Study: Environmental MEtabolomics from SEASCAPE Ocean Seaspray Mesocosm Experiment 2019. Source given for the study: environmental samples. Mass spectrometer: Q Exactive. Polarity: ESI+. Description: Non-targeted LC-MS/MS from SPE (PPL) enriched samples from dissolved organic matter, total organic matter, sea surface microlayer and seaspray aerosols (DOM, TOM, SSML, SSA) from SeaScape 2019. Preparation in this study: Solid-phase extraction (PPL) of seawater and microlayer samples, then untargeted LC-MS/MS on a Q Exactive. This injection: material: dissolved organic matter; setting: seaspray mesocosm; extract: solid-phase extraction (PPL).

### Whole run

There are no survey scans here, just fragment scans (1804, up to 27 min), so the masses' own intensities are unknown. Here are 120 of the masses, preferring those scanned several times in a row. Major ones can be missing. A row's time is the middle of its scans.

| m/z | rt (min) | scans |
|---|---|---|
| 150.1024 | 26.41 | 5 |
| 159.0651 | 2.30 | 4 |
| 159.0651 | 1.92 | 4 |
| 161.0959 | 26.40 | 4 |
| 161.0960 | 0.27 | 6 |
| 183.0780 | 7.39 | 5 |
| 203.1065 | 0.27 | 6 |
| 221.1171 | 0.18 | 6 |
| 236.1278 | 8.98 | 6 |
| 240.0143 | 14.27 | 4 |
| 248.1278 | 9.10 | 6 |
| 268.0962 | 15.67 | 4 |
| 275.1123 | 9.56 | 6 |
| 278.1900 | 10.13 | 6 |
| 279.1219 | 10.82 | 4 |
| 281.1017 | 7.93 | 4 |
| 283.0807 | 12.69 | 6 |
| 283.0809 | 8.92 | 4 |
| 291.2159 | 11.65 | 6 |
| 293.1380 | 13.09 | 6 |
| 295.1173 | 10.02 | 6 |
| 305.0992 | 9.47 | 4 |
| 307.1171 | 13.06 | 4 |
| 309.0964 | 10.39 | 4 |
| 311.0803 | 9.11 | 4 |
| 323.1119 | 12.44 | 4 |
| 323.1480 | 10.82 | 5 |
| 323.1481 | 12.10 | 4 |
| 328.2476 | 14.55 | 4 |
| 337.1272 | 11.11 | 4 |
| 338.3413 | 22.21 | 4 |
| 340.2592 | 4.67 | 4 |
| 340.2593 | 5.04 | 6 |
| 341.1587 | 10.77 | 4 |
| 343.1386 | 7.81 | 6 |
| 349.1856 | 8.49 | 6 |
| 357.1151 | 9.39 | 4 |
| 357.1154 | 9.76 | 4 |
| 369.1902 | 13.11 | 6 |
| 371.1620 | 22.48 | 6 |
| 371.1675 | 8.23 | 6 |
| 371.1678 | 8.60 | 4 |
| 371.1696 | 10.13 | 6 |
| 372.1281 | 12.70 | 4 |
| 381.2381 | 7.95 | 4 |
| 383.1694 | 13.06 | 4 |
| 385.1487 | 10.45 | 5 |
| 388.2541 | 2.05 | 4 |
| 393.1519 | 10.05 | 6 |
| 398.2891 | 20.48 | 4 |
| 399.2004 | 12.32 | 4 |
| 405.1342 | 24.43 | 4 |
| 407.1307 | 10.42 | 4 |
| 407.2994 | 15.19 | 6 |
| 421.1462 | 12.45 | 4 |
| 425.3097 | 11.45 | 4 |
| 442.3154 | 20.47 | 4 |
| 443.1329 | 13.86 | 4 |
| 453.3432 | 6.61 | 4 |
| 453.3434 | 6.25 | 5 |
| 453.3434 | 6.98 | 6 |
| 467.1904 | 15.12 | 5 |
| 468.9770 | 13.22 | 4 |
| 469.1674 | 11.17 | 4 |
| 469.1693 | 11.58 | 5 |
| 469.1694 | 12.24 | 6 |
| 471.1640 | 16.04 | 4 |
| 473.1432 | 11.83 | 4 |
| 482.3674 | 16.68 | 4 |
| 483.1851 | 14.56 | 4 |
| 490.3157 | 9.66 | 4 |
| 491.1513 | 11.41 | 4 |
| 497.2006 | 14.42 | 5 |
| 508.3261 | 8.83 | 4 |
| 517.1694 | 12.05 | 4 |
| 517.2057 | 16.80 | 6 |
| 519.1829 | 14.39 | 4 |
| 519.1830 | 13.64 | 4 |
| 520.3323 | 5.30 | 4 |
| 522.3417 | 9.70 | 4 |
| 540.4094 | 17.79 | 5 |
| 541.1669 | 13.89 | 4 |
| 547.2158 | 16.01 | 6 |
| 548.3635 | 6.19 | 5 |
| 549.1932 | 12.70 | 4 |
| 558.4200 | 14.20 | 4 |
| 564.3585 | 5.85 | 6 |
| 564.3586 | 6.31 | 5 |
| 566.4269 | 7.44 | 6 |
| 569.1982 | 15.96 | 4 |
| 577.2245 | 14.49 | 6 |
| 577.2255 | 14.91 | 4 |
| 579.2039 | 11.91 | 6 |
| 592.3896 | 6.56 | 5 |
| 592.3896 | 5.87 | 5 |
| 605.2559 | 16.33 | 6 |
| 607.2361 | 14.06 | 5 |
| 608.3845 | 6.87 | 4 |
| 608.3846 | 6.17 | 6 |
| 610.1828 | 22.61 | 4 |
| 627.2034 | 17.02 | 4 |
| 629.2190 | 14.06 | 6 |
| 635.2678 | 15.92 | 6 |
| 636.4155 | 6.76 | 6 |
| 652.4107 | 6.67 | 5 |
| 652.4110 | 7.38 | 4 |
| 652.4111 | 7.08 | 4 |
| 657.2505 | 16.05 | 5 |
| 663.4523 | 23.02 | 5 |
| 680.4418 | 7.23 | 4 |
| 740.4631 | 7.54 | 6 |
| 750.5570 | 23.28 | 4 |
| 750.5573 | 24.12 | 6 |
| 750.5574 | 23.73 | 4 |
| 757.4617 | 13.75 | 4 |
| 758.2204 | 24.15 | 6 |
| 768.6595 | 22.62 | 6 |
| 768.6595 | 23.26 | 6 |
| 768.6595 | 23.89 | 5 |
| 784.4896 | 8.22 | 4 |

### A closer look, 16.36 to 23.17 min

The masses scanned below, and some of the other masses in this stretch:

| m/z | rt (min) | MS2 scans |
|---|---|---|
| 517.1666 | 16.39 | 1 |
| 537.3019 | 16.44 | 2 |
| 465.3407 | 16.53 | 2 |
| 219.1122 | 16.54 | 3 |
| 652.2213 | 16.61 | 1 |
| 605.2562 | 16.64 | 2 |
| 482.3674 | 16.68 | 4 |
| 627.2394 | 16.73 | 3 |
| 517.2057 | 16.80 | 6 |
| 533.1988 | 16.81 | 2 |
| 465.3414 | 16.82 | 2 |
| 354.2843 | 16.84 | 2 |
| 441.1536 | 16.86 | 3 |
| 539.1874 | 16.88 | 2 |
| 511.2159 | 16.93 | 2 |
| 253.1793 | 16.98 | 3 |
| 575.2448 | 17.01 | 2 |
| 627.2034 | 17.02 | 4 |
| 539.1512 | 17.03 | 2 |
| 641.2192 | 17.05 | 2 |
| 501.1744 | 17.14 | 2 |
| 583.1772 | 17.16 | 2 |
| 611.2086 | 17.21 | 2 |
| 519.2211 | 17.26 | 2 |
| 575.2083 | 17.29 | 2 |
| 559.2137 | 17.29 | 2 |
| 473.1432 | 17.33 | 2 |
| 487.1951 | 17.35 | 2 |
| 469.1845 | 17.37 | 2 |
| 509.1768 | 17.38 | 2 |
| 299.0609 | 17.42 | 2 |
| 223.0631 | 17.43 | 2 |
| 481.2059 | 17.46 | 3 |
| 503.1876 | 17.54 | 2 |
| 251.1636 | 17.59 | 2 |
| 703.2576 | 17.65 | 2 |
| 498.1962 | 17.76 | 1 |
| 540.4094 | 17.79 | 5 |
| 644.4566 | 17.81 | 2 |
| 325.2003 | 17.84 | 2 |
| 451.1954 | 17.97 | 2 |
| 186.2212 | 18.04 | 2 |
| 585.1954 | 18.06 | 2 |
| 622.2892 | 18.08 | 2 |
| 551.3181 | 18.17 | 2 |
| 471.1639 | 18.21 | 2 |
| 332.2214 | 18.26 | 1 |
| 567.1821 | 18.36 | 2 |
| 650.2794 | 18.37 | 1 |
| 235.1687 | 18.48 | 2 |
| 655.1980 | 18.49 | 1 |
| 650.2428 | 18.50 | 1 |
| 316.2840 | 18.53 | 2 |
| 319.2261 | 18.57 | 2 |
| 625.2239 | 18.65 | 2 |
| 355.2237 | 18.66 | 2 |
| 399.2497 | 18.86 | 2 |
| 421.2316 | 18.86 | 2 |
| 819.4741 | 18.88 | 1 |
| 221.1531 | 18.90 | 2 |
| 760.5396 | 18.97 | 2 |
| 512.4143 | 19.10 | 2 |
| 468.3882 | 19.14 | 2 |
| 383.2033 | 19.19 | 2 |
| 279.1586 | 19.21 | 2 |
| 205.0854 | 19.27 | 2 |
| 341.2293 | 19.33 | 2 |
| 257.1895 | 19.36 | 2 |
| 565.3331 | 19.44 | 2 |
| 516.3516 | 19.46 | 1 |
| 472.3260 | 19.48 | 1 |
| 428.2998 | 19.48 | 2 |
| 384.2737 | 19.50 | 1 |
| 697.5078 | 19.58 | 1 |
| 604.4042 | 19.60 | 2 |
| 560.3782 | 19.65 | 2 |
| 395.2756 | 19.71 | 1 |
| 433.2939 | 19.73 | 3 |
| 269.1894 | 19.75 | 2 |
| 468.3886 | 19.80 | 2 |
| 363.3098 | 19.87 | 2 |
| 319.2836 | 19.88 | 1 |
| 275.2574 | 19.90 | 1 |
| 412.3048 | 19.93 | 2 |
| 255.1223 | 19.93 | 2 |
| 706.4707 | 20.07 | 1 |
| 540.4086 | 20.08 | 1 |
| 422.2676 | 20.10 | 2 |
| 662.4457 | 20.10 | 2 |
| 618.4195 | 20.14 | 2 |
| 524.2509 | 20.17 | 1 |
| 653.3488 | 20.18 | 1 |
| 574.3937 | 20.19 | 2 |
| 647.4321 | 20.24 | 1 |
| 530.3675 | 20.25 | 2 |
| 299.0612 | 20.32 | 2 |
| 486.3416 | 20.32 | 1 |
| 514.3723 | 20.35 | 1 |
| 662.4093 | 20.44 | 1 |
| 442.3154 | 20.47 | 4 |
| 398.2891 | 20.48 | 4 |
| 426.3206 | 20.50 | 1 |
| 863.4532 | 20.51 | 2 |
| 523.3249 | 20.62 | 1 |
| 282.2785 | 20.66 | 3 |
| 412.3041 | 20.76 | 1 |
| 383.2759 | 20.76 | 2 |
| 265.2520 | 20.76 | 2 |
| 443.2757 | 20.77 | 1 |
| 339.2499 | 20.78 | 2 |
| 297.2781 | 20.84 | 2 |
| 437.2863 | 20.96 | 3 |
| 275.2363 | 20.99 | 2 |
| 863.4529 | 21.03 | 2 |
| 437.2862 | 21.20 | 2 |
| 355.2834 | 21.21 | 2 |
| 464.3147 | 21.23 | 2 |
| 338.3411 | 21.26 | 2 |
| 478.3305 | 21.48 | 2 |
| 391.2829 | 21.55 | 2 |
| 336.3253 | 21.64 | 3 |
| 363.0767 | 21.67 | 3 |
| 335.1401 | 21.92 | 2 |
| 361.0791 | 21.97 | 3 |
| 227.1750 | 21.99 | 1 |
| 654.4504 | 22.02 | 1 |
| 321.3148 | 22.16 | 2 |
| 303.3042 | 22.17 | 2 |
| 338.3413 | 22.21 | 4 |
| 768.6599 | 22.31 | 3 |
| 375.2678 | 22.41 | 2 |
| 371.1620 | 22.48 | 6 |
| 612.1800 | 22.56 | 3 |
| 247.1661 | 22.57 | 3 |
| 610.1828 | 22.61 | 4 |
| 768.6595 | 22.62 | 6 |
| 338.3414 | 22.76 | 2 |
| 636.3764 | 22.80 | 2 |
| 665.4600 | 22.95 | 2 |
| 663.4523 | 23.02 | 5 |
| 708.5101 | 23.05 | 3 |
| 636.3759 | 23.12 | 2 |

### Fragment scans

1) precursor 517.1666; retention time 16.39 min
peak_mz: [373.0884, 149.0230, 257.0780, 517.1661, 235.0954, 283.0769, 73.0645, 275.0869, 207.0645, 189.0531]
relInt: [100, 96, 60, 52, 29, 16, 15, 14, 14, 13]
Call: C24H30NaO11+; most likely C24H30O11 as [M+Na]+. No structure assigned.
Annotated peaks: 517.1661: precursor; 373.0884: C17H18NaO8+; 257.0780: C13H14NaO4+; 235.0954: C13H15O4+; 207.0645: C11H11O4+; 149.0230: C8H5O3+; 73.0645: C4H9O+

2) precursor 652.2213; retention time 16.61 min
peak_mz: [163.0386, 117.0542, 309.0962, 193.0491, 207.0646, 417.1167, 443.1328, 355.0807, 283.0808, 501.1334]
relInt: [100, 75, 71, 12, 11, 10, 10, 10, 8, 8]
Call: C30H38NO15+; most likely C30H34O15 as [M+NH4]+. No structure assigned.
Annotated peaks: 443.1328: C23H23O9+; 417.1167: C21H21O9+; 355.0807: C19H15O7+; 309.0962: C15H17O7+; 283.0808: C13H15O7+; 207.0646: C11H11O4+; 193.0491: C10H9O4+; 163.0386: C9H7O3+; 117.0542: C5H9O3+

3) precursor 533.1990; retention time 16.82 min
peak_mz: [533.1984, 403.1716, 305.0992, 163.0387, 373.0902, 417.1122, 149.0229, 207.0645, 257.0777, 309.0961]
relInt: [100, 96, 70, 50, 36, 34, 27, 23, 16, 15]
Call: C25H34NaO11+; most likely C25H34O11 as [M+Na]+. No structure assigned.
Annotated peaks: 533.1984: precursor; 403.1716: C20H28NaO7+; 309.0961: C15H17O7+; 305.0992: C14H18NaO6+; 257.0777: C13H14NaO4+; 207.0645: C11H11O4+; 163.0387: C9H7O3+; 149.0229: C8H5O3+

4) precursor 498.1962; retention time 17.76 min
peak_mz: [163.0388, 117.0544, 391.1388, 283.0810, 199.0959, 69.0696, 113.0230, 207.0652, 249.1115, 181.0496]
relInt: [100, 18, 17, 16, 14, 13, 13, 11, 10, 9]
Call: C23H32NO11+; most likely C23H28O11 as [M+NH4]+. No structure assigned.
Annotated peaks: 391.1388: C20H23O8+; 283.0810: C13H15O7+; 249.1115: C14H17O4+; 207.0652: C11H11O4+; 199.0959: C10H15O4+; 181.0496: C9H9O4+; 163.0388: C9H7O3+; 117.0544: C5H9O3+; 113.0230: C5H5O3+; 69.0696: C5H9+

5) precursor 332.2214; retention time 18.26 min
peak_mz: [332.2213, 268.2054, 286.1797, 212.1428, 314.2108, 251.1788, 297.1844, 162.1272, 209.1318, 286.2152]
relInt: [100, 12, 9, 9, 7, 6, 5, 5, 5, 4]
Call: Ion formula C20H30NO3+; adduct and structure open.
Annotated peaks: 332.2213: precursor; 314.2108: C20H28NO2+; 297.1844: C20H25O2+; 286.2152: C19H28NO+; 286.1797: C18H24NO2+; 268.2054: C19H26N+; 251.1788: C19H23+; 212.1428: C15H18N+; 162.1272: C11H16N+

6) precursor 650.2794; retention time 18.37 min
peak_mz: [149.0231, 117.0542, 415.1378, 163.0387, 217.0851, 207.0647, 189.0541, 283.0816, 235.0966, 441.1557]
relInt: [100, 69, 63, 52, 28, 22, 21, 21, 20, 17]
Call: C32H44NO13+; most likely C32H40O13 as [M+NH4]+. No structure assigned.
Annotated peaks: 415.1378: C22H23O8+; 283.0816: C13H15O7+; 235.0966: C13H15O4+; 217.0851: C13H13O3+; 207.0647: C11H11O4+; 189.0541: C11H9O3+; 163.0387: C9H7O3+; 149.0231: C8H5O3+; 117.0542: C5H9O3+

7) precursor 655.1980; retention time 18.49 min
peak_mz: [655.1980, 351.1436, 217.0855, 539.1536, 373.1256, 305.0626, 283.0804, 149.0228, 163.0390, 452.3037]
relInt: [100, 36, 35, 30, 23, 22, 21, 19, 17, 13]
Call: C31H36NaO14+; most likely C31H36O14 as [M+Na]+. No structure assigned.
Annotated peaks: 655.1980: precursor; 539.1536: C28H27O11+; 373.1256: C18H22NaO7+; 351.1436: C18H23O7+; 305.0626: C13H14NaO7+; 283.0804: C13H15O7+; 217.0855: C13H13O3+; 163.0390: C9H7O3+; 149.0228: C8H5O3+

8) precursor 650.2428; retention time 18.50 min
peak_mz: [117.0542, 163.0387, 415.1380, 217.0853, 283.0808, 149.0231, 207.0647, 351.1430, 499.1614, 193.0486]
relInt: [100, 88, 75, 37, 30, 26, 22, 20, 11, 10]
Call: Appears at about the same time as scan 7, and the two masses fit one molecule, C31H36O14, as [M+Na]+ there and [M+NH4]+ here. So this ion is probably C31H40NO14+.
Annotated peaks: 499.1614: C29H25NO7+•; 415.1380: C22H23O8+; 351.1430: C18H23O7+; 283.0808: C13H15O7+; 217.0853: C13H13O3+; 207.0647: C11H11O4+; 193.0486: C10H9O4+; 163.0387: C9H7O3+; 149.0231: C8H5O3+; 117.0542: C5H9O3+

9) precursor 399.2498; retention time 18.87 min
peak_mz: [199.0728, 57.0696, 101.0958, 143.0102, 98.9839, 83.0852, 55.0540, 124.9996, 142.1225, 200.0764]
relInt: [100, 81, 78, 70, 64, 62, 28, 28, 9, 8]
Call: Level 2: Tri(butoxyethyl)phosphate | C18H39O7P | [M+H]+ | CCCCOCCOP(=O)(OCCOCCCC)OCCOCCCC.
Annotated peaks: 199.0728: C6H16O5P+; 143.0102: C2H8O5P+; 124.9996: C2H6O4P+; 101.0958: C6H13O+; 98.9839: H4O4P+; 83.0852: C6H11+; 57.0696: C4H9+; 55.0540: C4H7+

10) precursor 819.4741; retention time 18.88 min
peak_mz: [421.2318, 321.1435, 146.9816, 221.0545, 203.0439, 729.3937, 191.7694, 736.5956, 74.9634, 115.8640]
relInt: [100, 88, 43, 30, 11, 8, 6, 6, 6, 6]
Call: Comes out with scan 9, and the two masses fit one molecule, C18H39O7P, as [M+H]+ there and [2M+Na]+ here. The ion is then C36H78NaO14P2+.
Annotated peaks: 421.2318: C18H39NaO7P+; 321.1435: C12H27NaO6P+; 221.0545: C6H15NaO5P+

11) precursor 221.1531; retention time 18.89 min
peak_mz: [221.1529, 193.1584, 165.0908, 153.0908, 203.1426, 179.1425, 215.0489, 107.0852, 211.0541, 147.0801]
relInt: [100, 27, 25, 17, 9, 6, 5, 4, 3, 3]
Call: Ion formula C14H21O2+; adduct and structure open.
Annotated peaks: 221.1529: precursor; 203.1426: C14H19O+; 193.1584: C13H21O+; 179.1425: C12H19O+; 165.0908: C10H13O2+; 153.0908: C9H13O2+; 147.0801: C10H11O+; 107.0852: C8H11+

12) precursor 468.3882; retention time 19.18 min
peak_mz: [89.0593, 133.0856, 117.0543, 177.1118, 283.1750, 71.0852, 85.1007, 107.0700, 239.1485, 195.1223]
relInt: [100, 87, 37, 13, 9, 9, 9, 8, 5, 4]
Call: C24H54NO7+; most likely C24H50O7 as [M+NH4]+. No structure assigned.
Annotated peaks: 283.1750: C12H27O7+; 239.1485: C10H23O6+; 195.1223: C8H19O5+; 117.0543: C5H9O3+; 107.0700: C4H11O3+; 85.1007: C6H13+; 71.0852: C5H11+
Chance of each structure for C24H50O7 [M+NH4]+: Hexaethylene glycol monododecyl ether, CCCCCCCCCCCCOCCOCCOCCOCCOCCOCCO 0.34; CCCCCCCCCCC(C)OCCOCCOCCOCCOCCOCCO (in silico) 0.05; none of these 0.61

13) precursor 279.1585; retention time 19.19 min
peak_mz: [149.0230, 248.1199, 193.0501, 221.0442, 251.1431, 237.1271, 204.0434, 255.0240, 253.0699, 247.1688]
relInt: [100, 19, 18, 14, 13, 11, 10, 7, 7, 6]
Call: C16H23O4+; most likely C16H22O4 as [M+H]+. No structure assigned.
Annotated peaks: 193.0501: C10H9O4+; 149.0230: C8H5O3+
Chance of each structure for C16H22O4 [M+H]+: Dibutyl phthalate, CCCCOC(=O)c1ccccc1C(=O)OCCCC 0.10; Octyl hydrogen phthalate, CCCCCCCCOC(=O)c1ccccc1C(=O)O 0.03; Diisobutyl phthalate, CC(C)COC(=O)c1ccccc1C(=O)OCC(C)C 0.03; none of these 0.84

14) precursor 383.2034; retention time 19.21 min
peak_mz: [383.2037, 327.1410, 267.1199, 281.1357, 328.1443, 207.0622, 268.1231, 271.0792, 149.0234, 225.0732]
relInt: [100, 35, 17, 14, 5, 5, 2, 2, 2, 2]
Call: Likely Tributyl citrate, CCCCOC(=O)CC(O)(CC(=O)OCCCC)C(=O)OCCCC (C18H32O7, [M+Na]+). Class: Carboxylic acids and derivatives.
Annotated peaks: 383.2037: precursor; 327.1410: C14H24NaO7+; 281.1357: C13H22NaO5+; 271.0792: C10H16NaO7+; 267.1199: C12H20NaO5+; 225.0732: C9H14NaO5+; 207.0622: C9H12NaO4+; 149.0234: C8H5O3+
Chance of each structure for C18H32O7 [M+Na]+: Tributyl citrate, CCCCOC(=O)CC(O)(CC(=O)OCCCC)C(=O)OCCCC 0.87; tris(2-methylpropyl) 2-hydroxypropane-1,2,3-tricarboxylate, CC(C)COC(=O)CC(O)(CC(=O)OCC(C)C)C(=O)OCC(C)C 0.06; none of these 0.07

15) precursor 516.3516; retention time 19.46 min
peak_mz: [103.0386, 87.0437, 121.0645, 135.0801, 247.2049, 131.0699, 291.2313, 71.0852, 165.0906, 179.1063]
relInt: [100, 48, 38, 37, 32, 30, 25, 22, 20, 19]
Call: Tentatively CCCCCCCCCc1ccc(OCCOCCOCCOCCOCCOCC(=O)O)cc1 or a related isomer (C27H46O8, [M+NH4]+).
Annotated peaks: 291.2313: C19H31O2+; 247.2049: C17H27O+; 179.1063: C11H15O2+; 165.0906: C10H13O2+; 135.0801: C9H11O+; 131.0699: C6H11O3+; 121.0645: C8H9O+; 103.0386: C4H7O3+; 87.0437: C4H7O2+; 71.0852: C5H11+
Chance of each structure for C27H46O8 [M+NH4]+: CCCCCCCCCc1ccc(OCCOCCOCCOCCOCCOCC(=O)O)cc1 0.42; CCC(C)CCC(CC)c1ccc(OCCOCCOCCOCCOCCOCC(=O)O)cc1 0.08; none of these 0.50

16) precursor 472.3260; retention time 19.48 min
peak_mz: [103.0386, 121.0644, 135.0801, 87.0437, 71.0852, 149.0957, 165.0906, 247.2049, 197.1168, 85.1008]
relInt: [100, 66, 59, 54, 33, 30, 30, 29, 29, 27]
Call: Tentatively CCCCCCCCCc1ccc(OCCOCCOCCOCCOCC(=O)O)cc1 or a related isomer (C25H42O7, [M+NH4]+).
Annotated peaks: 247.2049: C17H27O+; 197.1168: C11H17O3+; 165.0906: C10H13O2+; 149.0957: C10H13O+; 135.0801: C9H11O+; 121.0644: C8H9O+; 103.0386: C4H7O3+; 87.0437: C4H7O2+; 85.1008: C6H13+; 71.0852: C5H11+
Chance of each structure for C25H42O7 [M+NH4]+: CCCCCCCCCc1ccc(OCCOCCOCCOCCOCC(=O)O)cc1 0.21; CCC(C)CCC(CC)c1ccc(OCCOCCOCCOCCOCC(=O)O)cc1 0.09; CCCCCCC(C)(C)c1ccc(OCCOCCOCCOCCOCC(=O)O)cc1 (in silico) 0.05; none of these 0.65

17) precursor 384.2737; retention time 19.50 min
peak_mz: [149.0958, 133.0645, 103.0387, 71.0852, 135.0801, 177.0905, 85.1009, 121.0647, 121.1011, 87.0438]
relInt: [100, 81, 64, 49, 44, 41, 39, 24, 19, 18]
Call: C21H38NO5+; most likely C21H34O5 as [M+NH4]+. No structure assigned.
Annotated peaks: 177.0905: C11H13O2+; 149.0958: C10H13O+; 135.0801: C9H11O+; 133.0645: C9H9O+; 121.1011: C9H13+; 121.0647: C8H9O+; 103.0387: C4H7O3+; 87.0438: C4H7O2+; 85.1009: C6H13+; 71.0852: C5H11+

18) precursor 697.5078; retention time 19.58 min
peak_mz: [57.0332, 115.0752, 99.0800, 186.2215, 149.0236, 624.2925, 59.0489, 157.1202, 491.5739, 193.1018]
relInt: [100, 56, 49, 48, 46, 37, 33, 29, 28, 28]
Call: Ion formula probably C36H73O12+.
Annotated peaks: 149.0236: C8H5O3+; 115.0752: C6H11O2+; 99.0800: C6H11O+; 59.0489: C3H7O+; 57.0332: C3H5O+

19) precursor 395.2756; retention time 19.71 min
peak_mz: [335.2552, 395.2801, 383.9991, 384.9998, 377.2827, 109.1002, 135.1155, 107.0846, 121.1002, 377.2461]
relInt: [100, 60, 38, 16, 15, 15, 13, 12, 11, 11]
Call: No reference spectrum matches. No formula scored well. Precursor loses C2H4O2 to 335.2552.

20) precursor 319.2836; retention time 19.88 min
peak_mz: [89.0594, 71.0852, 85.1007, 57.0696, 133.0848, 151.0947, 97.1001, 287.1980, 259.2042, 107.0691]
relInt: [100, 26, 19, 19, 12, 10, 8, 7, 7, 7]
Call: Tentatively Triethylene Glycol Monododecyl Ether, CCCCCCCCCCCCOCCOCCOCCO or a related isomer (C18H38O4, [M+H]+). This scan alone may not settle the call.
Annotated peaks: 107.0691: C4H11O3+; 97.1001: C7H13+; 85.1007: C6H13+; 71.0852: C5H11+; 57.0696: C4H9+

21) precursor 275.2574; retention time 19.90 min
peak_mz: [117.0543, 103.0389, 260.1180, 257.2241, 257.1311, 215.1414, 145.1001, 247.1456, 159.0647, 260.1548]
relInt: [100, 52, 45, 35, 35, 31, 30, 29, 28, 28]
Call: Ion formula C16H35O3+; adduct and structure open. This scan alone may not settle the call.

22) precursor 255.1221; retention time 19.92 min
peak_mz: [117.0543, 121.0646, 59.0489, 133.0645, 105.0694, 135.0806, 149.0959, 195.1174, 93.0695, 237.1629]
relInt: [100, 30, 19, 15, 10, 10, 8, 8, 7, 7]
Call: Ion formula C13H19O5+; adduct and structure open. This scan alone may not settle the call.
Annotated peaks: 149.0959: C10H13O+; 135.0806: C9H11O+; 133.0645: C9H9O+; 121.0646: C8H9O+; 117.0543: C5H9O3+; 105.0694: C8H9+; 93.0695: C7H9+; 59.0489: C3H7O+

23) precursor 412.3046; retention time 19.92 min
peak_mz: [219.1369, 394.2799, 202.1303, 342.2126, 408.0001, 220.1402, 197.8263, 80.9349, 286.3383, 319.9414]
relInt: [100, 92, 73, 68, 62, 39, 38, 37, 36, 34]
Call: Ion formula C23H42NO5+; adduct and structure open. This scan alone may not settle the call.

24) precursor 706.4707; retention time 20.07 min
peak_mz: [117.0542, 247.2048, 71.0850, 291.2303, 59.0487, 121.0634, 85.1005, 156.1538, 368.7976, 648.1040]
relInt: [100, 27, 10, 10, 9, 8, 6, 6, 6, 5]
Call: Tentatively CCCCCCCCCc1ccc(OCCOCCOCCOCCOCCOCCOCCOCCOCCOCC(=O)OC)cc1 (C36H64O12, [M+NH4]+). Class: Phenol ethers.
Annotated peaks: 291.2303: C19H31O2+; 247.2048: C17H27O+; 117.0542: C5H9O3+; 85.1005: C6H13+; 71.0850: C5H11+; 59.0487: C3H7O+
Chance of each structure for C36H64O12 [M+NH4]+: CCCCCCCCCc1ccc(OCCOCCOCCOCCOCCOCCOCCOCCOCCOCC(=O)OC)cc1 0.59; CCCCCCCCCc1ccc(OCCOCCOCCOCCOCCOCCOCCOCCOCCOCCC(=O)O)cc1 0.06; none of these 0.35

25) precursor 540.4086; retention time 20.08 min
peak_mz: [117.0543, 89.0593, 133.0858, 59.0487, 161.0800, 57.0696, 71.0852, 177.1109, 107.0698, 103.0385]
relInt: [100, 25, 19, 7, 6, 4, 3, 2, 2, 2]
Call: Likely CCCCCCCCCCCCOCCOCCOCCOCCOCCOCCOCC(=O)OC or a close isomer (C27H54O9, [M+NH4]+).
Annotated peaks: 161.0800: C7H13O4+; 133.0858: C6H13O3+; 117.0543: C5H9O3+; 89.0593: C4H9O2+; 59.0487: C3H7O+

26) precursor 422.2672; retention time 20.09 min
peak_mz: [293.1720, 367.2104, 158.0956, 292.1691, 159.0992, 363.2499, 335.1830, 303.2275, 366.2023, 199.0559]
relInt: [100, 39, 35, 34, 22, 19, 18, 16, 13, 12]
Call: Ion formula C27H36NO3+; adduct and structure open. This scan alone may not settle the call. Some main peaks are unassigned, so the spectrum may be mixed.

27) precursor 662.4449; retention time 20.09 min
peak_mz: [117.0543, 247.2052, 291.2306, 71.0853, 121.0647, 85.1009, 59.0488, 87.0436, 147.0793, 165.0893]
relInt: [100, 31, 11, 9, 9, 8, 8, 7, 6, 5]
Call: Tentatively CCCCCCCCCc1ccc(OCCOCCOCCOCCOCCOCCOCCOCCOCC(=O)OC)cc1 or a related isomer (C34H60O11, [M+NH4]+).
Annotated peaks: 291.2306: C19H31O2+; 247.2052: C17H27O+; 147.0793: C10H11O+; 121.0647: C8H9O+; 117.0543: C5H9O3+; 87.0436: C4H7O2+; 85.1009: C6H13+; 71.0853: C5H11+; 59.0488: C3H7O+
Chance of each structure for C34H60O11 [M+NH4]+: CCCCCCCCCc1ccc(OCCOCCOCCOCCOCCOCCOCCOCCOCC(=O)OC)cc1 0.40; CCCCCCCCCc1ccc(OCCOCCOCCOCCOCCOCCOCCOCCOCCC(=O)O)cc1 0.05; CCC(C)(C)CC(C)(C)c1ccc(OCCOCCOCCOCCOCCOCCOCCOCCOCC(=O)OC)cc1 (in silico) 0.03; none of these 0.52

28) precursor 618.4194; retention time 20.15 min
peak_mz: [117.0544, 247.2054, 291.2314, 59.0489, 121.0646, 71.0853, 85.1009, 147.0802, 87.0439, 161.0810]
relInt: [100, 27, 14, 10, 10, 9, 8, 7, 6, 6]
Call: Tentatively CCCCCCCCCc1ccc(OCCOCCOCCOCCOCCOCCOCCOCC(=O)OC)cc1 or a related isomer (C32H56O10, [M+NH4]+).
Annotated peaks: 291.2314: C19H31O2+; 247.2054: C17H27O+; 161.0810: C7H13O4+; 147.0802: C10H11O+; 121.0646: C8H9O+; 117.0544: C5H9O3+; 87.0439: C4H7O2+; 85.1009: C6H13+; 71.0853: C5H11+; 59.0489: C3H7O+
Chance of each structure for C32H56O10 [M+NH4]+: CCCCCCCCCc1ccc(OCCOCCOCCOCCOCCOCCOCCOCC(=O)OC)cc1 0.35; CCCCCCCCCc1ccc(OCCOCCOCCOCCOCCOCCOCCOCCC(=O)O)cc1 0.07; none of these 0.58

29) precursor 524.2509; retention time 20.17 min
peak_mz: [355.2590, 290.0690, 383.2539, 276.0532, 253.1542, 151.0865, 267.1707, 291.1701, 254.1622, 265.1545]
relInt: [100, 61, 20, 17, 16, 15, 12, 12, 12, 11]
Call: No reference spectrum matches. No formula scored well. Low-mass fragments fit 151.0865 C8H11N2O+.

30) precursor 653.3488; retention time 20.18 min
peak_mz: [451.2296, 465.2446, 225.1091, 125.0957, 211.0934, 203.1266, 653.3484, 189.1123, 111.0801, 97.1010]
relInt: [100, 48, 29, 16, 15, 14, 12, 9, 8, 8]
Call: C32H54NaO12+; most likely C32H54O12 as [M+Na]+. No structure assigned.
Annotated peaks: 653.3484: precursor; 465.2446: C23H38NaO8+; 451.2296: C22H36NaO8+; 225.1091: C10H18NaO4+; 211.0934: C9H16NaO4+; 203.1266: C10H19O4+; 189.1123: C9H17O4+; 125.0957: C8H13O+; 111.0801: C7H11O+; 97.1010: C7H13+

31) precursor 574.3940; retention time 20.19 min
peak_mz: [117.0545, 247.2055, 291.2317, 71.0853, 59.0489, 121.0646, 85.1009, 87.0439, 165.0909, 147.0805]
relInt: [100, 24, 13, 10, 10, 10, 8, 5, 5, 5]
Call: Tentatively CCCCCCCCCc1ccc(OCCOCCOCCOCCOCCOCCOCC(=O)OC)cc1 or a related isomer (C30H52O9, [M+NH4]+). Class: Phenol ethers.
Annotated peaks: 291.2317: C19H31O2+; 247.2055: C17H27O+; 165.0909: C10H13O2+; 147.0805: C10H11O+; 121.0646: C8H9O+; 117.0545: C5H9O3+; 87.0439: C4H7O2+; 85.1009: C6H13+; 71.0853: C5H11+; 59.0489: C3H7O+
Chance of each structure for C30H52O9 [M+NH4]+: CCCCCCCCCc1ccc(OCCOCCOCCOCCOCCOCCOCC(=O)OC)cc1 0.41; CCCCCCCCCc1ccc(OCCOCCOCCOCCOCCOCCOCCC(=O)O)cc1 0.19; none of these 0.40

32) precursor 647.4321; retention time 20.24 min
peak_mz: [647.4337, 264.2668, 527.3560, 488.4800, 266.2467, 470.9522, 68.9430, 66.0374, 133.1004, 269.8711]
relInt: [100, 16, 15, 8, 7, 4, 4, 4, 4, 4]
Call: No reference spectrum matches. No formula scored well. Low-mass fragments fit 133.1004 C10H13+.

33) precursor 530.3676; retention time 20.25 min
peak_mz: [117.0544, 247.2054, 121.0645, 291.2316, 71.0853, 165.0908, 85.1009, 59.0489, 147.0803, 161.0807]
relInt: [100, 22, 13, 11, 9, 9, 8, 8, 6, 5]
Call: Tentatively CCCCCCCCCc1ccc(OCCOCCOCCOCCOCCOCC(=O)OC)cc1 or a related isomer (C28H48O8, [M+NH4]+).
Annotated peaks: 291.2316: C19H31O2+; 247.2054: C17H27O+; 165.0908: C10H13O2+; 161.0807: C7H13O4+; 147.0803: C10H11O+; 121.0645: C8H9O+; 117.0544: C5H9O3+; 85.1009: C6H13+; 71.0853: C5H11+; 59.0489: C3H7O+
Chance of each structure for C28H48O8 [M+NH4]+: CCCCCCCCCc1ccc(OCCOCCOCCOCCOCCOCC(=O)OC)cc1 0.27; CCCCCCC(C)(C)c1ccc(OCCOCCOCCOCCOCCOCC(=O)OC)cc1 (in silico) 0.09; none of these 0.64

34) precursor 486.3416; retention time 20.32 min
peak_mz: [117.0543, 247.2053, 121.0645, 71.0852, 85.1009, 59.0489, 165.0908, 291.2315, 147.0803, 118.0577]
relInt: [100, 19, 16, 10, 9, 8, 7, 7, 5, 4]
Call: Tentatively CCCCCCCCCc1ccc(OCCOCCOCCOCCOCC(=O)OC)cc1 or a related isomer (C26H44O7, [M+NH4]+).
Annotated peaks: 291.2315: C19H31O2+; 247.2053: C17H27O+; 165.0908: C10H13O2+; 147.0803: C10H11O+; 121.0645: C8H9O+; 117.0543: C5H9O3+; 85.1009: C6H13+; 71.0852: C5H11+; 59.0489: C3H7O+
Chance of each structure for C26H44O7 [M+NH4]+: CCCCCCCCCc1ccc(OCCOCCOCCOCCOCC(=O)OC)cc1 0.27; none of these 0.73

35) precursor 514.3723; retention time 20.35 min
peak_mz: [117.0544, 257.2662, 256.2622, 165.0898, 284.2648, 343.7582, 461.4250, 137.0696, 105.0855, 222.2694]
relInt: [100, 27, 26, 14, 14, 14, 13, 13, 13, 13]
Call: Ion formula probably C28H52NO7+.

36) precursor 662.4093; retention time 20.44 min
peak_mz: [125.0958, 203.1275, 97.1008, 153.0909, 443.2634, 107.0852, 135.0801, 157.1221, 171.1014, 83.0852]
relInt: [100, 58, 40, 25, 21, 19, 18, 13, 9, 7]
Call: C33H60NO12+; most likely C33H56O12 as [M+NH4]+. No structure assigned.
Annotated peaks: 443.2634: C23H39O8+; 203.1275: C10H19O4+; 171.1014: C9H15O3+; 157.1221: C9H17O2+; 153.0909: C9H13O2+; 135.0801: C9H11O+; 125.0958: C8H13O+; 107.0852: C8H11+; 97.1008: C7H13+; 83.0852: C6H11+
Chance of each structure for C33H56O12 [M+NH4]+: COC(=O)CCCCCCCC(=O)OCC(COC(=O)CCCCCCCC(=O)OC)OC(=O)CCCCCCCC(=O)OC (in silico) 0.17; none of these 0.83

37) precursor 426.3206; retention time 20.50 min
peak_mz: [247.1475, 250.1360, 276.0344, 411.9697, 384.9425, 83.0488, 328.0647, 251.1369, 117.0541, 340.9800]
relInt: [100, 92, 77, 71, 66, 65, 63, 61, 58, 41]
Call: Ion formula probably C24H44NO5+.

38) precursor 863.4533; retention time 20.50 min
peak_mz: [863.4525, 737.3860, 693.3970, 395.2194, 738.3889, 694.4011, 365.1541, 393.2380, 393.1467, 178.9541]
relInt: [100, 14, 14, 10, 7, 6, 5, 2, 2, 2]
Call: C47H68NaO13+; most likely C47H68O13 as [M+Na]+. No structure assigned. Another ion of the same compound would help confirm this.
Annotated peaks: 863.4525: precursor; 395.2194: C23H32NaO4+; 393.2380: C24H34NaO3+; 365.1541: C26H21O2+

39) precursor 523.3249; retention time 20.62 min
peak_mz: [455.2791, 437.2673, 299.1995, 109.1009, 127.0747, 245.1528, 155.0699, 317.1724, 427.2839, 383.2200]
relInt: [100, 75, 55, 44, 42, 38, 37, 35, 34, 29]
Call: C29H47O8+; most likely C29H46O8 as [M+H]+. No structure assigned.
Annotated peaks: 455.2791: C28H39O5+; 437.2673: C28H37O4+; 427.2839: C27H39O4+; 299.1995: C20H27O2+; 245.1528: C16H21O2+; 155.0699: C8H11O3+; 127.0747: C7H11O2+; 109.1009: C8H13+

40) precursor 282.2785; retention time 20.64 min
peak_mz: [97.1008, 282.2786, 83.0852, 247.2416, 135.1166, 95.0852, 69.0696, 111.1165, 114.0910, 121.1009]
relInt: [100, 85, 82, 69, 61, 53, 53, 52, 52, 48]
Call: A weak lead: FA 18:1 amide, C18H35NO, [M+H]+.
Annotated peaks: 282.2786: precursor; 247.2416: C18H31+; 135.1166: C10H15+; 121.1009: C9H13+; 114.0910: C6H12NO+; 111.1165: C8H15+; 97.1008: C7H13+; 95.0852: C7H11+; 83.0852: C6H11+; 69.0696: C5H9+

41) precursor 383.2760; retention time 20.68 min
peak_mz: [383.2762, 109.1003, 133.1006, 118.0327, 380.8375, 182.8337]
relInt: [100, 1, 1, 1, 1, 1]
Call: Ion formula probably C20H40NaO5+. Another ion of the same compound would help confirm this.

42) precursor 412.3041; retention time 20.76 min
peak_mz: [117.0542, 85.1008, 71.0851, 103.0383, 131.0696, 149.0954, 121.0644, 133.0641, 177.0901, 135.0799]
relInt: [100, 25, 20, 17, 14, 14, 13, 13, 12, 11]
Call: C23H42NO5+; most likely C23H38O5 as [M+NH4]+. No structure assigned.
Annotated peaks: 177.0901: C11H13O2+; 149.0954: C10H13O+; 135.0799: C9H11O+; 133.0641: C9H9O+; 131.0696: C6H11O3+; 121.0644: C8H9O+; 117.0542: C5H9O3+; 103.0383: C4H7O3+; 85.1008: C6H13+; 71.0851: C5H11+

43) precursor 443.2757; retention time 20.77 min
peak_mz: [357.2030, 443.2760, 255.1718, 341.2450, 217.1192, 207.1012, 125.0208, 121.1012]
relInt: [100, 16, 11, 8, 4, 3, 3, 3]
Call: C25H40NaO5+; most likely C25H40O5 as [M+Na]+. No structure assigned.
Annotated peaks: 443.2760: precursor; 357.2030: C20H30NaO4+; 341.2450: C21H34NaO2+; 255.1718: C16H24NaO+

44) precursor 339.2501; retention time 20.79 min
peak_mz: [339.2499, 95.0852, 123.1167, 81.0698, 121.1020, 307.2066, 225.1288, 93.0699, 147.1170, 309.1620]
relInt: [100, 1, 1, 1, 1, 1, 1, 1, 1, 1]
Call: Ion formula probably C18H36NaO4+.

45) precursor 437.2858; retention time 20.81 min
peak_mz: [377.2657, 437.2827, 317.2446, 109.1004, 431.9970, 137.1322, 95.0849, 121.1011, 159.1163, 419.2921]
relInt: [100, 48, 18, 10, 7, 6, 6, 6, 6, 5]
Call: Ion formula probably C23H42NaO6+.
Annotated peaks: 437.2827: precursor; 377.2657: C21H38NaO4+; 317.2446: C19H34NaO2+; 159.1163: C12H15+; 137.1322: C10H17+; 121.1011: C9H13+; 109.1004: C8H13+; 95.0849: C7H11+
Chance of each structure for C23H42O6 [M+Na]+: CCCCCC(CCCC(CCCCCC(C)(C)C(=O)OC)C(=O)O)OC(C)=O 0.04; CCOC(=O)CCCCCCC(CCCC(CCCC(C)C)OC(C)=O)C(=O)O 0.03; none of these 0.93

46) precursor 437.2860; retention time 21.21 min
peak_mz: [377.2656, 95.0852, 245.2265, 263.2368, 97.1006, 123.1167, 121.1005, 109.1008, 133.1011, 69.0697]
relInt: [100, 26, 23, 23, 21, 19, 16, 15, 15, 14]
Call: C23H42NaO6+; most likely C23H42O6 as [M+Na]+. No structure assigned.
Annotated peaks: 377.2656: C21H38NaO4+; 263.2368: C18H31O+; 245.2265: C18H29+; 133.1011: C10H13+; 123.1167: C9H15+; 121.1005: C9H13+; 109.1008: C8H13+; 97.1006: C7H13+; 95.0852: C7H11+; 69.0697: C5H9+

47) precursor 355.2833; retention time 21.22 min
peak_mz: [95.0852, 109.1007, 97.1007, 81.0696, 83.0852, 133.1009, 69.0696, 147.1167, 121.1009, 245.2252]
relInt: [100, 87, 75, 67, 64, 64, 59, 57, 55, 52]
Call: Ion formula C21H39O4+; adduct and structure open.
Annotated peaks: 245.2252: C18H29+; 147.1167: C11H15+; 133.1009: C10H13+; 121.1009: C9H13+; 109.1007: C8H13+; 97.1007: C7H13+; 95.0852: C7H11+; 83.0852: C6H11+; 81.0696: C6H9+; 69.0696: C5H9+

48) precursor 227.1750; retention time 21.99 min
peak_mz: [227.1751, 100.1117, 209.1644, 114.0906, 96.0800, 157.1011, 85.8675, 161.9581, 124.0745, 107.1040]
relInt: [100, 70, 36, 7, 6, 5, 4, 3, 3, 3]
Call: C12H23N2O2+; most likely C12H22N2O2 as [M+H]+. No structure assigned.
Annotated peaks: 227.1751: precursor; 209.1644: C12H21N2O+; 114.0906: C6H12NO+; 100.1117: C6H14N+; 96.0800: C6H10N+
Chance of each structure for C12H22N2O2 [M+H]+: 1,8-diazacyclotetradecane-2,7-dione, O=C1CCCCC(=O)NCCCCCCN1 0.36; none of these 0.64

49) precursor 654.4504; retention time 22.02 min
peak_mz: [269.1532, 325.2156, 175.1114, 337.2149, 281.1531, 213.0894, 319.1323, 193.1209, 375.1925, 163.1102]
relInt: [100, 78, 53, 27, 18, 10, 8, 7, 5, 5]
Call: C43H60NO4+; most likely C43H56O4 as [M+NH4]+. No structure assigned.
Annotated peaks: 337.2149: C23H29O2+; 325.2156: C22H29O2+; 319.1323: C21H19O3+; 281.1531: C19H21O2+; 269.1532: C18H21O2+; 175.1114: C12H15O+
Chance of each structure for C43H56O4 [M+NH4]+: CC(C)(C)c1ccc(O)c(Cc2cc(C(C)(C)C)cc(Cc3cc(C(C)(C)C)cc(Cc4cc(C(C)(C)C)ccc4O)c3O)c2O)c1 0.28; CC(C)(C)c1cc(Cc2ccc(O)c(C(C)(C)C)c2)c(O)c(Cc2cc(C(C)(C)C)cc(Cc3ccc(O)c(C(C)(C)C)c3)c2O)c1 0.06; CC(C)(C)c1cc(C(c2ccc(O)c(C(C)(C)C)c2)C(C)(c2ccc(O)c(C(C)(C)C)c2)c2ccc(O)c(C(C)(C)C)c2)ccc1O 0.04; none of these 0.62

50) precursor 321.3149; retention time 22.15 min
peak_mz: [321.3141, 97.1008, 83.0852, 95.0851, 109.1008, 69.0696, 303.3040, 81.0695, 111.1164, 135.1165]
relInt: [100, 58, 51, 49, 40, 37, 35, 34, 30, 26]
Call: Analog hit: FA 18:1 | [M+H-H2O]+ | delta +56.0626 | +C4H8. Ion formula C22H41O+. Probably C4H8 more (longer chain); the site is not known.
Annotated peaks: 321.3141: precursor; 303.3040: C22H39+; 135.1165: C10H15+; 111.1164: C8H15+; 109.1008: C8H13+; 97.1008: C7H13+; 95.0851: C7H11+; 83.0852: C6H11+; 81.0695: C6H9+; 69.0696: C5H9+

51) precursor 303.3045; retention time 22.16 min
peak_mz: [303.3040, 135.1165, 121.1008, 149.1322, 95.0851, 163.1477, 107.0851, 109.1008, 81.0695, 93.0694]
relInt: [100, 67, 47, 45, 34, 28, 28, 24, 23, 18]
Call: Ion formula C22H39+; adduct and structure open.
Annotated peaks: 303.3040: precursor; 163.1477: C12H19+; 149.1322: C11H17+; 135.1165: C10H15+; 121.1008: C9H13+; 109.1008: C8H13+; 107.0851: C8H11+; 95.0851: C7H11+; 93.0694: C7H9+; 81.0695: C6H9+
Chance of each structure for C22H38 [M+H]+: CCC=CCC=CCC=CCC=CCCCCCCCCC (in silico) 0.11; none of these 0.89

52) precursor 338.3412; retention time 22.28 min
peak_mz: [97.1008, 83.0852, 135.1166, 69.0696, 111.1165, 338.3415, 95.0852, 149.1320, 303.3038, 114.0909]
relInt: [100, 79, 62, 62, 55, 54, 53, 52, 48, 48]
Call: Lipid FA 22:1 amide (C22H43NO, [M+H]+), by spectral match.
Annotated peaks: 338.3415: precursor; 303.3038: C22H39+; 149.1320: C11H17+; 135.1166: C10H15+; 114.0909: C6H12NO+; 111.1165: C8H15+; 97.1008: C7H13+; 95.0852: C7H11+; 83.0852: C6H11+; 69.0696: C5H9+

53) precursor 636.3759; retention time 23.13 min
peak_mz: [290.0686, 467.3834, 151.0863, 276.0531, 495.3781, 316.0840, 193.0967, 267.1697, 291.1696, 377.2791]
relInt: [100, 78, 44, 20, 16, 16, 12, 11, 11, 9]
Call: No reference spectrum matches. No formula scored well. Low-mass fragments fit 151.0863 C8H11N2O+.

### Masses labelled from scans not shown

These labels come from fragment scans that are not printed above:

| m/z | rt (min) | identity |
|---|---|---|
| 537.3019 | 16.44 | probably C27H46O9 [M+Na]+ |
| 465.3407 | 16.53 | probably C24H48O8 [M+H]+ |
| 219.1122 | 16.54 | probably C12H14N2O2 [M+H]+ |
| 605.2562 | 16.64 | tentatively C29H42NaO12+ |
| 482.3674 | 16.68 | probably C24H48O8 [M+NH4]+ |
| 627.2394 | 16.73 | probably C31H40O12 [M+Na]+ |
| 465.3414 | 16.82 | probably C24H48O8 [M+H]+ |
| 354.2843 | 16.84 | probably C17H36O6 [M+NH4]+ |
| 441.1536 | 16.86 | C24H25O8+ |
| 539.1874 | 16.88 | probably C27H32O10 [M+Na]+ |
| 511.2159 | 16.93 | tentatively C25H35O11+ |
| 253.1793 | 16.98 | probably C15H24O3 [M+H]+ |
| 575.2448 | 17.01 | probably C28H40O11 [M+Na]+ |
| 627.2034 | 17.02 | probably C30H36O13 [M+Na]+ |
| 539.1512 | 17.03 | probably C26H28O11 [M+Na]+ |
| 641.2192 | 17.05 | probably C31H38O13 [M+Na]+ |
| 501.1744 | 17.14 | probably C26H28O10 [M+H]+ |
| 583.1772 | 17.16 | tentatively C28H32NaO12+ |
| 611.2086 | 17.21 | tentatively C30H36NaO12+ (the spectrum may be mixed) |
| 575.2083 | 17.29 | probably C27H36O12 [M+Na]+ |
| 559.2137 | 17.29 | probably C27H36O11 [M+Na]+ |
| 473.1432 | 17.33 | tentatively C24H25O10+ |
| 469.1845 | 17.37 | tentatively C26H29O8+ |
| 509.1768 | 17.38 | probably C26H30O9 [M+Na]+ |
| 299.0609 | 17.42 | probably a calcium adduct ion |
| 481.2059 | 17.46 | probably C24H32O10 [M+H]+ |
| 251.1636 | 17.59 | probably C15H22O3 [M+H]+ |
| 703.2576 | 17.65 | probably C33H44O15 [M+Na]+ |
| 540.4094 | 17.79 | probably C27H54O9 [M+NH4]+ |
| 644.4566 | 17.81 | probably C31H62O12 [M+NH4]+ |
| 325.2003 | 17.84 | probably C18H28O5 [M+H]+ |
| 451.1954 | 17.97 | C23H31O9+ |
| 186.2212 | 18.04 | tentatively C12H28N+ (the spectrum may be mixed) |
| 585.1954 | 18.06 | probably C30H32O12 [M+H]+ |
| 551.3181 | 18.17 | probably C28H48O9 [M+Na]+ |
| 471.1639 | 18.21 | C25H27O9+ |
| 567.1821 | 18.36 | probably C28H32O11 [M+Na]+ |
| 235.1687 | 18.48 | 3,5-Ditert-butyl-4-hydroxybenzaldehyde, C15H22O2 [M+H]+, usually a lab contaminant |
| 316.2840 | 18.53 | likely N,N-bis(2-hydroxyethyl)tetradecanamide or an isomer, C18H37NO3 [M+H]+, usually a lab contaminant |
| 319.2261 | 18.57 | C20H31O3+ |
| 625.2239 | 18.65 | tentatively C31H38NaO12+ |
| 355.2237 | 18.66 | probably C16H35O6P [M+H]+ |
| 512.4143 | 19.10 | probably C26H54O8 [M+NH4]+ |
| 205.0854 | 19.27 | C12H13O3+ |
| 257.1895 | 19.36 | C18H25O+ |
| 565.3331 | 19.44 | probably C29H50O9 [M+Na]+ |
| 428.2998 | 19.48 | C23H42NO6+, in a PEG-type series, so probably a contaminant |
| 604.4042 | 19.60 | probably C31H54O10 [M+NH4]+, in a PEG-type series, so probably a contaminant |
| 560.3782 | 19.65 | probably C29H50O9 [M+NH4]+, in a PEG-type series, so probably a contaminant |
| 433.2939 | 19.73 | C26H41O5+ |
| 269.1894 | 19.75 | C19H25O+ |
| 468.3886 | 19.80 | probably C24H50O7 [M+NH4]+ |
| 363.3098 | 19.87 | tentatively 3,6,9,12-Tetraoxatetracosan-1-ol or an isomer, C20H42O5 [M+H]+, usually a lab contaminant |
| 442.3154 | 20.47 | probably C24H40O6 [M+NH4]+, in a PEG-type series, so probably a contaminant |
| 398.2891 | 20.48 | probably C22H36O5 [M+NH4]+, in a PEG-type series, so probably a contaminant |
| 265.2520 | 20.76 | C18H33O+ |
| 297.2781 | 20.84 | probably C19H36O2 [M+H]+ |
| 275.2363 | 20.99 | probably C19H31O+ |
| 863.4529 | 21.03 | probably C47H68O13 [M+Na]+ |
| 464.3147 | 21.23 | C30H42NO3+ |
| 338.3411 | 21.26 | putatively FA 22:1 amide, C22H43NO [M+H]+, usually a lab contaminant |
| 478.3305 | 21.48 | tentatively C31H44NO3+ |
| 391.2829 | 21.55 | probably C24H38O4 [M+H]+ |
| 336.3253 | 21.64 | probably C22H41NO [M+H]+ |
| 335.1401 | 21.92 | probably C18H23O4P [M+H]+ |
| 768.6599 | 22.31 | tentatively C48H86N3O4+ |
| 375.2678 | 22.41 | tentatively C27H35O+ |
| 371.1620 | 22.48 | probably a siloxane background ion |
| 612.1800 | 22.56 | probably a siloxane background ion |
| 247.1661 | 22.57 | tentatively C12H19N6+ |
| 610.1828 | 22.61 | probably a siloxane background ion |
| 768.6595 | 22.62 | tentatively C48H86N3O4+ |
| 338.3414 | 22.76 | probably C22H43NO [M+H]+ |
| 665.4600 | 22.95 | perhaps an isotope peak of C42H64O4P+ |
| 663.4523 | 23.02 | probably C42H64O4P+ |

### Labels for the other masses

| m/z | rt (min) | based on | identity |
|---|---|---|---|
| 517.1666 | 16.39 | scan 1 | probably C24H30O11 [M+Na]+ |
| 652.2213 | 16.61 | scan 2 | probably C30H34O15 [M+NH4]+ |
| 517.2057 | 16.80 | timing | probably [M+H]+ of the molecule that gives 539.1874 (C27H32O10) |
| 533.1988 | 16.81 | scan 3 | probably C25H34O11 [M+Na]+ |
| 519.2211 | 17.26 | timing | probably [M+H-H2O]+ of the molecule that gives 559.2137 (C27H36O11) |
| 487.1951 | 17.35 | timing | probably [M+H]+ of the molecule that gives 509.1768 (C26H30O9) |
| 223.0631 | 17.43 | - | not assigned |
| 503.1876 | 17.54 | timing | probably [M+Na]+ of the molecule that gives 481.2059 (C24H32O10) |
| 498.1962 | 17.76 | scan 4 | probably C23H28O11 [M+NH4]+ |
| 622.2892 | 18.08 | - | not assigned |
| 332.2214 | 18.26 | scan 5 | C20H30NO3+ |
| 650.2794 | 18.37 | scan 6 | probably C32H40O13 [M+NH4]+ |
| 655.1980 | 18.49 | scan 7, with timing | probably [M+Na]+ of the molecule that gives 650.2428 (C31H36O14) |
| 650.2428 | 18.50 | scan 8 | probably C31H36O14 [M+NH4]+ |
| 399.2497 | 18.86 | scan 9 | putatively Tri(butoxyethyl)phosphate, C18H39O7P [M+H]+, usually a lab contaminant |
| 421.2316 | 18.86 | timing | probably [M+Na]+ of the molecule that gives 399.2497 (putatively Tri(butoxyethyl)phosphate), usually a lab contaminant |
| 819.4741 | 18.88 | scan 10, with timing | probably [2M+Na]+ of the molecule that gives 399.2497 (putatively Tri(butoxyethyl)phosphate), usually a lab contaminant |
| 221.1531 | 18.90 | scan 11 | C14H21O2+ |
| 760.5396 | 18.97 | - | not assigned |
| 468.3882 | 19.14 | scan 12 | probably C24H50O7 [M+NH4]+ |
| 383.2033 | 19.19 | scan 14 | likely Tributyl citrate, C18H32O7 [M+Na]+, usually a lab contaminant |
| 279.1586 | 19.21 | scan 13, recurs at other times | probably C16H22O4 [M+H]+ (perhaps background, or a peak's tail) |
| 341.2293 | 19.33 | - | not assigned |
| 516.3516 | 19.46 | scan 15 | tentatively CCCCCCCCCc1ccc(OCCOCCOCCOCCOCCOCC(=O)O)cc1 or an isomer, C27H46O8 [M+NH4]+, usually a lab contaminant |
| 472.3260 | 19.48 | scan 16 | tentatively CCCCCCCCCc1ccc(OCCOCCOCCOCCOCC(=O)O)cc1 or an isomer, C25H42O7 [M+NH4]+, usually a lab contaminant |
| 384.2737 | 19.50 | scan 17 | probably C21H34O5 [M+NH4]+, in a PEG-type series, so probably a contaminant |
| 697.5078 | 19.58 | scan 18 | tentatively C36H73O12+ |
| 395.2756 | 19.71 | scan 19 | not assigned |
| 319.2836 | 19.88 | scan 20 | tentatively Triethylene Glycol Monododecyl Ether or an isomer, C18H38O4 [M+H]+, usually a lab contaminant |
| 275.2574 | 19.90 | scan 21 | probably C16H35O3+ |
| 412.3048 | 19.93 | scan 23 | probably C23H42NO5+ |
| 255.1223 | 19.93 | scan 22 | probably C13H19O5+ |
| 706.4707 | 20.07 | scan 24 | tentatively CCCCCCCCCc1ccc(OCCOCCOCCOCCOCCOCCOCCOCCOCCOCC(=O)OC)cc1, C36H64O12 [M+NH4]+, usually a lab contaminant |
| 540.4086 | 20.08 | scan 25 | likely CCCCCCCCCCCCOCCOCCOCCOCCOCCOCCOCC(=O)OC or an isomer, C27H54O9 [M+NH4]+, usually a lab contaminant |
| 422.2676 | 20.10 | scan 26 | probably C27H36NO3+ (the spectrum may be mixed) |
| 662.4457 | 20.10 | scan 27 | tentatively CCCCCCCCCc1ccc(OCCOCCOCCOCCOCCOCCOCCOCCOCC(=O)OC)cc1 or an isomer, C34H60O11 [M+NH4]+, usually a lab contaminant |
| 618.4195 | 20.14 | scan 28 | tentatively CCCCCCCCCc1ccc(OCCOCCOCCOCCOCCOCCOCCOCC(=O)OC)cc1 or an isomer, C32H56O10 [M+NH4]+, usually a lab contaminant |
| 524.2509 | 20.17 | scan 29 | not assigned |
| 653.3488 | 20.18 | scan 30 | probably C32H54O12 [M+Na]+ |
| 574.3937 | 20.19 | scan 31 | tentatively CCCCCCCCCc1ccc(OCCOCCOCCOCCOCCOCCOCC(=O)OC)cc1 or an isomer, C30H52O9 [M+NH4]+, usually a lab contaminant |
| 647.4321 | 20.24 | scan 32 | not assigned |
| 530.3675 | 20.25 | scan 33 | tentatively CCCCCCCCCc1ccc(OCCOCCOCCOCCOCCOCC(=O)OC)cc1 or an isomer, C28H48O8 [M+NH4]+, usually a lab contaminant |
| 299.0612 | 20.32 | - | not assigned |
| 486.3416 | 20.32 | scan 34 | tentatively CCCCCCCCCc1ccc(OCCOCCOCCOCCOCC(=O)OC)cc1 or an isomer, C26H44O7 [M+NH4]+, usually a lab contaminant |
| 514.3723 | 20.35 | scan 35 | tentatively C28H52NO7+ |
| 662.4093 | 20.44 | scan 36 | probably C33H56O12 [M+NH4]+ |
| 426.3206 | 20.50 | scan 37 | tentatively C24H44NO5+ |
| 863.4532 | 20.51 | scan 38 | probably C47H68O13 [M+Na]+ |
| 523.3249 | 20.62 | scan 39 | probably C29H46O8 [M+H]+ |
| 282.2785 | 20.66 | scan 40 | tentatively FA 18:1 amide, C18H35NO [M+H]+, usually a lab contaminant |
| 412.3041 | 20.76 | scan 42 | probably C23H38O5 [M+NH4]+ |
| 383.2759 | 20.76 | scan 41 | tentatively C20H40NaO5+ |
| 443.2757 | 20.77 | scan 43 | probably C25H40O5 [M+Na]+ |
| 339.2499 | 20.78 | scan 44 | tentatively C18H36NaO4+ |
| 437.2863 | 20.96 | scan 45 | tentatively C23H42NaO6+ |
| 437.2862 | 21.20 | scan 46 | probably C23H42O6 [M+Na]+ |
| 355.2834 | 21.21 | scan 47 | C21H39O4+ |
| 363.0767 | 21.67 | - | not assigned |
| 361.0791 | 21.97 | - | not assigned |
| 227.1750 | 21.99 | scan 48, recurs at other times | probably C12H22N2O2 [M+H]+ (perhaps background, or a peak's tail) |
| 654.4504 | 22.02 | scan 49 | probably C43H56O4 [M+NH4]+ |
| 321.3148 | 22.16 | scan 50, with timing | probably [M+H-NH3]+ of the molecule that gives 338.3413 (putatively FA 22:1 amide), usually a lab contaminant |
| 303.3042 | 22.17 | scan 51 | C22H39+ |
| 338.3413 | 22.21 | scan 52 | putatively FA 22:1 amide, C22H43NO [M+H]+, usually a lab contaminant |
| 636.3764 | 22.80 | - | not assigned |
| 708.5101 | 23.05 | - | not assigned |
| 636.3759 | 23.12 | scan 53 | not assigned |

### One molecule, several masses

- At 16.88 min, 2 masses probably come from one molecule, C27H32O10: 539.1874 [M+Na]+ and 517.2057 [M+H]+.
- At 17.29 min, 2 masses probably come from one molecule, C27H36O11: 559.2137 [M+Na]+ and 519.2211 [M+H-H2O]+.
- At 17.38 min, 2 masses probably come from one molecule, C26H30O9: 509.1768 [M+Na]+ and 487.1951 [M+H]+.
- At 17.46 min, 2 masses probably come from one molecule, C24H32O10: 481.2059 [M+H]+ and 503.1876 [M+Na]+.
- At 18.50 min, 2 masses probably come from one molecule, C31H36O14: 650.2428 [M+NH4]+ and 655.1980 [M+Na]+.
- At 18.86 min, 3 masses probably come from one molecule, putatively Tri(butoxyethyl)phosphate (C18H39O7P), usually a lab contaminant: 399.2497 [M+H]+, 421.2316 [M+Na]+ and 819.4741 [2M+Na]+.
- At 22.21 min, 2 masses probably come from one molecule, putatively FA 22:1 amide (C22H43NO), usually a lab contaminant: 338.3413 [M+H]+ and 321.3148 [M+H-NH3]+.